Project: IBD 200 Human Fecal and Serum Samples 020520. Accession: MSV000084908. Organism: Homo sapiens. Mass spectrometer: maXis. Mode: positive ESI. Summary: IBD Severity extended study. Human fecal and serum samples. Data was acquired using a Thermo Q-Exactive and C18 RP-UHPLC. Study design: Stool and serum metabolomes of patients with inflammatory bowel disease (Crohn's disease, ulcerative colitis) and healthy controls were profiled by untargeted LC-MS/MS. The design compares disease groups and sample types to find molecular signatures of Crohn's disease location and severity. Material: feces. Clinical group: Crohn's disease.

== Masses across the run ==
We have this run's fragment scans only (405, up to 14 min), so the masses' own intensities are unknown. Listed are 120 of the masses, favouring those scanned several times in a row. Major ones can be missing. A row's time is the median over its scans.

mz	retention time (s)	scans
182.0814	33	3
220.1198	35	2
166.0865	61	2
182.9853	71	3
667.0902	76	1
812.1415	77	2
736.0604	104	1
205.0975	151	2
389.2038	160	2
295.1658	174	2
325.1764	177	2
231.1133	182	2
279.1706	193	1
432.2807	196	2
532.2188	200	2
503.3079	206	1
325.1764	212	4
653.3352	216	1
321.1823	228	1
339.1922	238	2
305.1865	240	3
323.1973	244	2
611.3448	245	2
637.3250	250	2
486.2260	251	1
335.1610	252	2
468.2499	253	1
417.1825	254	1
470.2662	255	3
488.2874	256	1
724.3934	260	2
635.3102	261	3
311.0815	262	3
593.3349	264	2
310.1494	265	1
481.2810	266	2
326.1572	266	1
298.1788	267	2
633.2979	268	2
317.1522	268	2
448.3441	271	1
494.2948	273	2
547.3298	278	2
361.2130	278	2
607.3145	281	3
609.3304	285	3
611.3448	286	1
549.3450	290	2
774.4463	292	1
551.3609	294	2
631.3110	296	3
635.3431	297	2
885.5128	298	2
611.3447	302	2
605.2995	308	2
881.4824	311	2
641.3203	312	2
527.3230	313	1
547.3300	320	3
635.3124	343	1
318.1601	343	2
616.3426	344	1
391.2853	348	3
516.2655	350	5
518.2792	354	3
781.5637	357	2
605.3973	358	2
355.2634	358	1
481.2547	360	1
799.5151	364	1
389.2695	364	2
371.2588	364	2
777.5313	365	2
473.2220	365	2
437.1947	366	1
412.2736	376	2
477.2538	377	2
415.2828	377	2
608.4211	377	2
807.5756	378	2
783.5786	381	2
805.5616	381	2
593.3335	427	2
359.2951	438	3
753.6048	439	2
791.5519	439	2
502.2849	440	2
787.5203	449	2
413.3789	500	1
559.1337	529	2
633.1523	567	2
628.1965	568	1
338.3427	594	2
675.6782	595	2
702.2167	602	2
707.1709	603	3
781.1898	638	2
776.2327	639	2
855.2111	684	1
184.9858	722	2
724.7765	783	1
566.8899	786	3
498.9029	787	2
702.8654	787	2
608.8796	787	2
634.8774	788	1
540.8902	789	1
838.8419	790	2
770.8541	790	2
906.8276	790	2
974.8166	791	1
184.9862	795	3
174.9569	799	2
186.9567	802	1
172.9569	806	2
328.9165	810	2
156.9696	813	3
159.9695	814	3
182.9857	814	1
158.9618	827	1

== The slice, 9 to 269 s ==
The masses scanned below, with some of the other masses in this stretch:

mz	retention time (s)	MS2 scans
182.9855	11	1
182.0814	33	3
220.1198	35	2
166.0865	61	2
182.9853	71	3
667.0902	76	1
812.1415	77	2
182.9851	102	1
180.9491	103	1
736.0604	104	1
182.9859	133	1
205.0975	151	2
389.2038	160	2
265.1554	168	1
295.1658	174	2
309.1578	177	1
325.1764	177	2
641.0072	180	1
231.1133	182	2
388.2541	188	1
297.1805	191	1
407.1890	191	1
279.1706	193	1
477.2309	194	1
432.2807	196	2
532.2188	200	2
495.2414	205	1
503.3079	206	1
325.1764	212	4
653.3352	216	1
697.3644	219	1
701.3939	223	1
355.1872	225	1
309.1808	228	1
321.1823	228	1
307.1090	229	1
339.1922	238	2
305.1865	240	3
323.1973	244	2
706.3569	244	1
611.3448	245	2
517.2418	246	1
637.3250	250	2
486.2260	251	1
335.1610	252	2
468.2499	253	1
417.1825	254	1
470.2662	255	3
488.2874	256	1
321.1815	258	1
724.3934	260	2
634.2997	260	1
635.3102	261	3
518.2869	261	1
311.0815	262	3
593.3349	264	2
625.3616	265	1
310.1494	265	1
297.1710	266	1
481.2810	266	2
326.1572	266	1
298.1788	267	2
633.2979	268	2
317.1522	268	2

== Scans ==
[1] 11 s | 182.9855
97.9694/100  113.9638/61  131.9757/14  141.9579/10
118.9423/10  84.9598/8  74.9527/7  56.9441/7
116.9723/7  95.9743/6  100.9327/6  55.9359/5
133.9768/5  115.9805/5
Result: Reads as inorganic or metal-containing ion.

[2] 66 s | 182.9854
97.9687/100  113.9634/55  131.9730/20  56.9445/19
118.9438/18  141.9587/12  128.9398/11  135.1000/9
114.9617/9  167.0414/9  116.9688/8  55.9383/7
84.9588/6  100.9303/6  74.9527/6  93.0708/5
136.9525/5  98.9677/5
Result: Reads as inorganic or metal-containing ion.

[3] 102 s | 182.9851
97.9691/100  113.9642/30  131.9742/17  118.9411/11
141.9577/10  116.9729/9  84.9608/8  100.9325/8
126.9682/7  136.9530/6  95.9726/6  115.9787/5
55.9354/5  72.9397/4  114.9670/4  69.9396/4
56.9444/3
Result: Reads as inorganic or metal-containing ion.

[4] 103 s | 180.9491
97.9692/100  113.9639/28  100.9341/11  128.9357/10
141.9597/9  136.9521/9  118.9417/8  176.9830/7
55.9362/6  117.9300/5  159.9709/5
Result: Reads as inorganic or metal-containing ion.

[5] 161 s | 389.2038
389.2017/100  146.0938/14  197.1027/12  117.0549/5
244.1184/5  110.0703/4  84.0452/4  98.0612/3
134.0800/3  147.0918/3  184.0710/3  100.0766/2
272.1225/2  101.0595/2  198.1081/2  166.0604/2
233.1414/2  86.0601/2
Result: Fragments with one fitting formula: 166.0604 C7H8N3O2+, 147.0918 C9H11N2+, 117.0549 C5H9O3+, 86.0601 C4H8NO+.

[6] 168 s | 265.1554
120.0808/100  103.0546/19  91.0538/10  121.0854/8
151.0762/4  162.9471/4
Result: Tentatively Phenylalanylvaline, CC(C)C(NC(=O)C(N)Cc1ccccc1)C(=O)O or a related isomer (C14H20N2O3, [M+H]+). Class: Carboxylic acids and derivatives.
Peak formulas, by exact mass: 91.0538 C7H7+ loss of C7H14N2O3; 103.0546 C8H7+ loss of C6H14N2O3; 120.0808 C8H10N+ loss of C6H11NO3; 151.0762 C9H11O2+ loss of C5H10N2O

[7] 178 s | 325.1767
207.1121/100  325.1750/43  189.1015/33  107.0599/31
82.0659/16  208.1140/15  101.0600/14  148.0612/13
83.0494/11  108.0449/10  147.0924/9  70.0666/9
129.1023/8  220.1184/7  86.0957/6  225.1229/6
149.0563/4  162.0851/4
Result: Tentative formulas, best first: C16H25N2O5+, score 0.53. Top candidate: [M+H]+ of C16H24N2O5. Under C16H25N2O5+: assigned product ions: 225.1229 C11H17N2O3+, 220.1184 C9H18NO5+, 207.1121 C11H15N2O2+, 189.1015 C11H13N2O+, 149.0563 C4H9N2O4+, 148.0612 C5H10NO4+, 147.0924 C9H11N2+, 129.1023 C6H13N2O+, 108.0449 C6H6NO+, 107.0599 C6H7N2+, 101.0600 C5H9O2+, 86.0957 C5H12N+, 83.0494 C5H7O+, 82.0659 C5H8N+.

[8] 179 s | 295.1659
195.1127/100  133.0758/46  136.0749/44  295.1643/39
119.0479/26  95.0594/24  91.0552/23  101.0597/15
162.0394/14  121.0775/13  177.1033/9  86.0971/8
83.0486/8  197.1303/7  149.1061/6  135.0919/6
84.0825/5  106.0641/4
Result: Likely H-Tyr-Leu-OH, CC(C)CC(NC(=O)C(N)Cc1ccc(O)cc1)C(=O)O or a close isomer (C15H22N2O4, [M+H]+). Class: Carboxylic acids and derivatives. A better scan would help confirm this.
Peak formulas, by exact mass: 83.0486 C5H7O+; 86.0971 C5H12N+; 91.0552 C7H7+; 95.0594 C5H7N2+; 101.0597 C5H9O2+ loss of C10H14N2O2; 133.0758 C8H9N2+ loss of C7H14O4; 135.0919 C8H11N2+ loss of C7H12O4; 136.0749 C8H10NO+ loss of C7H13NO3; 195.1127 C10H15N2O2+ loss of C5H8O2; 295.1643 C15H23N2O4+ (precursor)
Possible structures for C15H22N2O4 [M+H]+ (probability): H-Tyr-Leu-OH, CC(C)CC(NC(=O)C(N)Cc1ccc(O)cc1)C(=O)O 0.36; H-Tyr-Ile-OH, CCC(C)C(NC(=O)C(N)Cc1ccc(O)cc1)C(=O)O 0.08; not listed 0.56

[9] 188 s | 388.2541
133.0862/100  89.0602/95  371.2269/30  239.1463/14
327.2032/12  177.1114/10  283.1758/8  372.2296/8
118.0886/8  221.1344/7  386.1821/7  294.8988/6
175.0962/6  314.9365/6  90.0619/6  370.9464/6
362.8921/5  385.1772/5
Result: [M+NH4]+ of C16H34O9, probably Octaethylene glycol, OCCOCCOCCOCCOCCOCCOCCOCCO. Class: Organooxygen compounds.
Peak formulas, by exact mass: 89.0602 C4H9O2+; 133.0862 C6H13O3+; 175.0962 C8H15O4+; 177.1114 C8H17O4+; 283.1758 C12H27O7+ loss of C4H11NO2; 371.2269 C16H35O9+ loss of NH3
Possible structures for C16H34O9 [M+NH4]+ (probability): Octaethylene glycol, OCCOCCOCCOCCOCCOCCOCCOCCO 0.88; not listed 0.12

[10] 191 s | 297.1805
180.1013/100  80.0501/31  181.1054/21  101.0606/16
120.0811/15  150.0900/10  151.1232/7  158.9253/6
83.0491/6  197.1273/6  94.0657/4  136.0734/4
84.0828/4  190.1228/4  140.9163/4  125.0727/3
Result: Fragments with one fitting formula: 151.1232 C9H15N2+, 120.0811 C8H10N+, 83.0491 C5H7O+, 80.0501 C5H6N+. Tentative formulas, best first: C15H25N2O4+, score 0.11.

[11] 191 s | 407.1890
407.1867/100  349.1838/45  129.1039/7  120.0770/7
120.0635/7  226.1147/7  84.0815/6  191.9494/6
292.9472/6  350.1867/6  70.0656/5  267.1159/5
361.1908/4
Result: Fragments with one fitting formula: 84.0815 C5H10N+, 70.0656 C4H8N+.

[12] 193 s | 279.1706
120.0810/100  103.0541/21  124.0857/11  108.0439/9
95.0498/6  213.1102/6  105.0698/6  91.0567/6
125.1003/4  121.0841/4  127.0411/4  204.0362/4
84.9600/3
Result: Tentatively 2-[[(2S)-2-amino-3-phenylpropanoyl]amino]hexanoic acid, CCCCC(NC(=O)C(N)Cc1ccccc1)C(=O)O or a related isomer (C15H22N2O3, [M+H]+). Class: Carboxylic acids and derivatives.
Peak formulas, by exact mass: 95.0498 C6H7O+ loss of C9H16N2O2; 103.0541 C8H7+ loss of C7H16N2O3; 105.0698 C8H9+ loss of C7H14N2O3; 108.0439 C6H6NO+ loss of C9H17NO2; 120.0810 C8H10N+ loss of C7H13NO3

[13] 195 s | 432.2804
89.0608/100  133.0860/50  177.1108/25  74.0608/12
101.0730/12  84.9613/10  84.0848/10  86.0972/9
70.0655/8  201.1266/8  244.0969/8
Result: Ion formula probably C18H42NO10+. A better scan would help confirm this.

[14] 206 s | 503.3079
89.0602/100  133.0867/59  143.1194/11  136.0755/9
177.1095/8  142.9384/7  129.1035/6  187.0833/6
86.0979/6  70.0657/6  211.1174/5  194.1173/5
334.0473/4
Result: [M+H]+ of C22H46O12; best candidate, uncertain: undecaethylene glycol, OCCOCCOCCOCCOCCOCCOCCOCCOCCOCCOCCO.
Peak formulas, by exact mass: 89.0602 C4H9O2+; 133.0867 C6H13O3+; 211.1174 C8H19O6+
Possible structures for C22H46O12 [M+H]+ (probability): undecaethylene glycol, OCCOCCOCCOCCOCCOCCOCCOCCOCCOCCOCCO 0.64; not listed 0.36

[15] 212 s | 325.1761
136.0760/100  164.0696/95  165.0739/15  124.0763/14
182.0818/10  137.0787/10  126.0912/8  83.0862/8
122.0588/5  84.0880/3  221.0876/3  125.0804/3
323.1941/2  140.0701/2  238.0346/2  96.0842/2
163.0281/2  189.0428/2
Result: Ion formula probably C16H25N2O5+. The call may need more than this one scan.
Peak formulas, by exact mass: 83.0862 C6H11+; 124.0763 C7H10NO+; 126.0912 C7H12NO+ loss of C9H13NO4; 136.0760 C8H10NO+ loss of C8H15NO4; 182.0818 C9H12NO3+ loss of C7H13NO2

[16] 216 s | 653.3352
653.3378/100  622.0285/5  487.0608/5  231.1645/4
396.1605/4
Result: Ion formula probably C33H50N4NaO6S+.

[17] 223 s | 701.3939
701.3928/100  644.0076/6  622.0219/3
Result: The ion is C30H62NaO16+. Another ion of the same compound would help confirm this.

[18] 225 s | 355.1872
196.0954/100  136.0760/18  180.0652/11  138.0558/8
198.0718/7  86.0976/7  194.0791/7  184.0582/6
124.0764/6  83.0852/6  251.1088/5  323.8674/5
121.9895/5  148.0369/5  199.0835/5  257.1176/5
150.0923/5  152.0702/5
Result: Fragments with one fitting formula: 136.0760 C8H10NO+, 124.0764 C7H10NO+, 83.0852 C6H11+.

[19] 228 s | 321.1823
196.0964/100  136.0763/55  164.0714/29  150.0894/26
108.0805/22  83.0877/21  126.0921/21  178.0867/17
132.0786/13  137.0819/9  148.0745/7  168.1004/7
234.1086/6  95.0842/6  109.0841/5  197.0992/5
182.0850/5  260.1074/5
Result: Ion formula probably C17H25N2O4+. The call may need more than this one scan.
Peak formulas, by exact mass: 108.0805 C7H10N+; 126.0921 C7H12NO+ loss of C10H13NO3; 136.0763 C8H10NO+ loss of C9H15NO3; 164.0714 C9H10NO2+ loss of C8H15NO2; 178.0867 C10H12NO2+ loss of C7H13NO2; 196.0964 C10H14NO3+ loss of C7H11NO

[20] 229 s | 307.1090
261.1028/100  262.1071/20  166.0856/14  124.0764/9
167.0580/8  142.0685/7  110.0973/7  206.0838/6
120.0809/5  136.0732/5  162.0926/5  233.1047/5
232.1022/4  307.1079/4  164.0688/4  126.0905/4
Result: Ion C18H15N2O3+, likely [M+H]+ of C18H14N2O3; structure open.
Peak formulas, by exact mass: 120.0809 C8H10N+ loss of C10H5NO3; 261.1028 C17H13N2O+ loss of CH2O2; 307.1079 C18H15N2O3+ (precursor)
Possible structures for C18H14N2O3 [M+H]+ (probability): O=c1c2c(cc3n1Cc1cc4ccccc4nc1-3)CC(O)OC2 0.06; CC(C(=O)O)c1c2ccccc2n2c1[nH]c(=O)c1ccccc12 (in silico) 0.04; not listed 0.90

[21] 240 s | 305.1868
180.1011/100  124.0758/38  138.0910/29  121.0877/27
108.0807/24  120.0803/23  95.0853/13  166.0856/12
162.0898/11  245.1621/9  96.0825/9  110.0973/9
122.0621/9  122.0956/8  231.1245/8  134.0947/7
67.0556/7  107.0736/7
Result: Ion formula probably C17H25N2O3+.
Peak formulas, by exact mass: 95.0853 C7H11+; 108.0807 C7H10N+ loss of C10H15NO3; 110.0973 C7H12N+ loss of C10H13NO3; 120.0803 C8H10N+ loss of C9H15NO3; 121.0877 C8H11N+•; 122.0956 C8H12N+ loss of C9H13NO3; 124.0758 C7H10NO+ loss of C10H15NO2; 138.0910 C8H12NO+ loss of C9H13NO2; 166.0856 C9H12NO2+ loss of C8H13NO; 180.1011 C10H14NO2+ loss of C7H11NO

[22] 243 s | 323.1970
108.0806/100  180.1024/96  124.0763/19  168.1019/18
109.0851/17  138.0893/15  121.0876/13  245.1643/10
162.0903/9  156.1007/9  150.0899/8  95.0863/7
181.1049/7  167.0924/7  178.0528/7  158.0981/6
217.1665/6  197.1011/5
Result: Ion formula probably C17H27N2O4+. Another ion of the same compound would help confirm this.
Peak formulas, by exact mass: 95.0863 C7H11+; 108.0806 C7H10N+; 124.0763 C7H10NO+ loss of C10H17NO3; 168.1019 C9H14NO2+ loss of C8H13NO2; 180.1024 C10H14NO2+ loss of C7H13NO2; 245.1643 C15H21N2O+ loss of C2H6O3

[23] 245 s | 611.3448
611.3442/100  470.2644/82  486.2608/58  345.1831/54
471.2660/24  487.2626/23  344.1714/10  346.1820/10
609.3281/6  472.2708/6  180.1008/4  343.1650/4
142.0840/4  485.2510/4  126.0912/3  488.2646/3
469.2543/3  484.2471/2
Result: Ion formula probably C33H47N4O7+. A better scan would help confirm this.
Peak formulas, by exact mass: 343.1650 C19H23N2O4+; 344.1714 C16H26NO7+; 345.1831 C22H23N3O+•; 346.1820 C23H24NO2+; 470.2644 C26H36N3O5+ loss of C7H11NO2; 486.2608 C26H36N3O6+ loss of C7H11NO; 611.3442 C33H47N4O7+ (precursor)

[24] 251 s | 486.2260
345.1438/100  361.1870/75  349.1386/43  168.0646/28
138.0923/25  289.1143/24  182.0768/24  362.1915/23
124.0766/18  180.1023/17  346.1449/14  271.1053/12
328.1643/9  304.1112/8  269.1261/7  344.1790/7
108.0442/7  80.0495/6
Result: Fragments with one fitting formula: 80.0495 C5H6N+.

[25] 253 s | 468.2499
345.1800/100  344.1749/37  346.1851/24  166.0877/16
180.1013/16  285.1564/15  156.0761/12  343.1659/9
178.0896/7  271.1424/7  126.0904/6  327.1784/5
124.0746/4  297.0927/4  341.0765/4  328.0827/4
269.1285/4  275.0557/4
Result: Ion formula probably C26H34N3O5+.
Peak formulas, by exact mass: 156.0761 C6H10N3O2+; 180.1013 C10H14NO2+; 285.1564 C14H23NO5+•; 343.1659 C19H23N2O4+ loss of C7H11NO; 345.1800 C19H25N2O4+ loss of C7H9NO

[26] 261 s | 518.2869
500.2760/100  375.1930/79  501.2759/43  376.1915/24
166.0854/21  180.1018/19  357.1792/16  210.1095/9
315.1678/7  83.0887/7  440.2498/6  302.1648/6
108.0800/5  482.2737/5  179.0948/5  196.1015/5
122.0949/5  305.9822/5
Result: Neutral losses: H2O to 500.2760. Fragments with one fitting formula: 108.0800 C7H10N+.

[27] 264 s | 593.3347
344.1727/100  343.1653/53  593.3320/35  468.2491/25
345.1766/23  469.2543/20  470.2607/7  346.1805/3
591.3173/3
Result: Ion C33H45N4O6+, likely [M+H]+ of C33H44N4O6; structure open. Class: Tetrapyrroles and derivatives.
Peak formulas, by exact mass: 343.1653 C19H23N2O4+; 344.1727 C19H24N2O4+•; 468.2491 C26H34N3O5+ loss of C7H11NO; 593.3320 C33H45N4O6+ (precursor)
Possible structures for C33H44N4O6 [M+H]+ (probability): CCC1=C(C)C(=O)NC1CC1=NC(=Cc2[nH]c(CC3NC(=O)C(CC)C3C)c(C)c2CCC(=O)O)C(CCC(=O)O)=C1C (in silico) 0.12; CCC=C(C)C(Cc1[nH]c(C=C2N=C(CC3NC(=O)C(C)=C3CC)C(C)=C2CCC(=O)O)c(CCC(=O)O)c1C)NC=O 0.04; not listed 0.84

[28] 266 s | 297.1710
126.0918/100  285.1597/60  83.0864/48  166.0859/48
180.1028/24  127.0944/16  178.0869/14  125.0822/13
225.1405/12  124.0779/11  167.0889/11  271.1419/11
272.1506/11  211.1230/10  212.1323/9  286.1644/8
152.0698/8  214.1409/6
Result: Fragments with one fitting formula: 126.0918 C7H12NO+, 125.0822 C5H9N4+.

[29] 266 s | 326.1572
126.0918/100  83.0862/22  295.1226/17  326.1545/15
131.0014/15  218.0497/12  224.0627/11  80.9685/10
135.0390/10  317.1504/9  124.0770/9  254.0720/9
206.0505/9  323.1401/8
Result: Fragments with one fitting formula: 126.0918 C7H12NO+, 83.0862 C6H11+.

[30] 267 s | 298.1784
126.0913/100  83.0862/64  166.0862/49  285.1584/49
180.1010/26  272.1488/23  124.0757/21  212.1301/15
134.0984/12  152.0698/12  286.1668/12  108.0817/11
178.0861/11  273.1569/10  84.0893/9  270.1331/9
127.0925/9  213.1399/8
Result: Fragments with one fitting formula: 126.0913 C7H12NO+, 124.0757 C7H10NO+, 83.0862 C6H11+.

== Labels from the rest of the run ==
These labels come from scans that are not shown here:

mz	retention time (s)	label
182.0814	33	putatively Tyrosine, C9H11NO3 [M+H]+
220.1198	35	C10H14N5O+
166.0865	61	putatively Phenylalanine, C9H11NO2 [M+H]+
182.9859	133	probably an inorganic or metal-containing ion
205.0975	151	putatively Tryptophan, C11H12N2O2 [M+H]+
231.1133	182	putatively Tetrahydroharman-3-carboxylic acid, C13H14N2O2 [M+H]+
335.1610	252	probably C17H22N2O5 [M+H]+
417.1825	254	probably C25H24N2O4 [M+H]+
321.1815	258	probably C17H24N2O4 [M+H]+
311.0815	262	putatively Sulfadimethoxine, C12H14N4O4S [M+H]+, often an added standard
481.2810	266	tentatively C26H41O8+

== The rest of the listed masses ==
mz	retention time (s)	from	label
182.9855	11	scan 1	probably an inorganic or metal-containing ion
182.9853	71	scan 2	probably an inorganic or metal-containing ion
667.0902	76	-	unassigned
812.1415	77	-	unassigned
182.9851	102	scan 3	probably an inorganic or metal-containing ion
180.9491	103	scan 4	probably an inorganic or metal-containing ion
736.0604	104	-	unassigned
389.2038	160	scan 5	unassigned
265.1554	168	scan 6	tentatively Phenylalanylvaline or an isomer, C14H20N2O3 [M+H]+
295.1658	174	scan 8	likely H-Tyr-Leu-OH or an isomer, C15H22N2O4 [M+H]+
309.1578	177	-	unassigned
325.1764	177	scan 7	unassigned
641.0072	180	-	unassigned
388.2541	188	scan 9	likely Octaethylene glycol, C16H34O9 [M+NH4]+, usually a lab contaminant
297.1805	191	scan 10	unassigned
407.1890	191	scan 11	unassigned
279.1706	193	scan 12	tentatively 2-[[(2S)-2-amino-3-phenylpropanoyl]amino]hexanoic acid or an isomer, C15H22N2O3 [M+H]+
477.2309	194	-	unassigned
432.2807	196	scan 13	tentatively C18H42NO10+
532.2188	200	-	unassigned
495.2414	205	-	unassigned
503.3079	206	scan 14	tentatively undecaethylene glycol, C22H46O12 [M+H]+, usually a lab contaminant
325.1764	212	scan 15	tentatively C16H25N2O5+
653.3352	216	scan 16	tentatively C33H50N4NaO6S+
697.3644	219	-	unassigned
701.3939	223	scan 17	probably C30H62NaO16+
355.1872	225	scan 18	unassigned
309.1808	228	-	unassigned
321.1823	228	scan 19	tentatively C17H25N2O4+
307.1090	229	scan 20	probably C18H14N2O3 [M+H]+
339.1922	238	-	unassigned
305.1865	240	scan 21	tentatively C17H25N2O3+
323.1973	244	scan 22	tentatively C17H27N2O4+
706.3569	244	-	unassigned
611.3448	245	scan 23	tentatively C33H47N4O7+
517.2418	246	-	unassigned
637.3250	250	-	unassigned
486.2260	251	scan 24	unassigned
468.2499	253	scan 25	tentatively C26H34N3O5+
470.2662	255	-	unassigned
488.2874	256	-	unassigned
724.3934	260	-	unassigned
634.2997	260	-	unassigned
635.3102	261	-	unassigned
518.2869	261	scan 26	unassigned
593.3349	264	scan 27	probably C33H44N4O6 [M+H]+
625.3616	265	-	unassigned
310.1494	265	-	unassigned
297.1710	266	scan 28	unassigned
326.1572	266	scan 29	unassigned
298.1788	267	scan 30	unassigned
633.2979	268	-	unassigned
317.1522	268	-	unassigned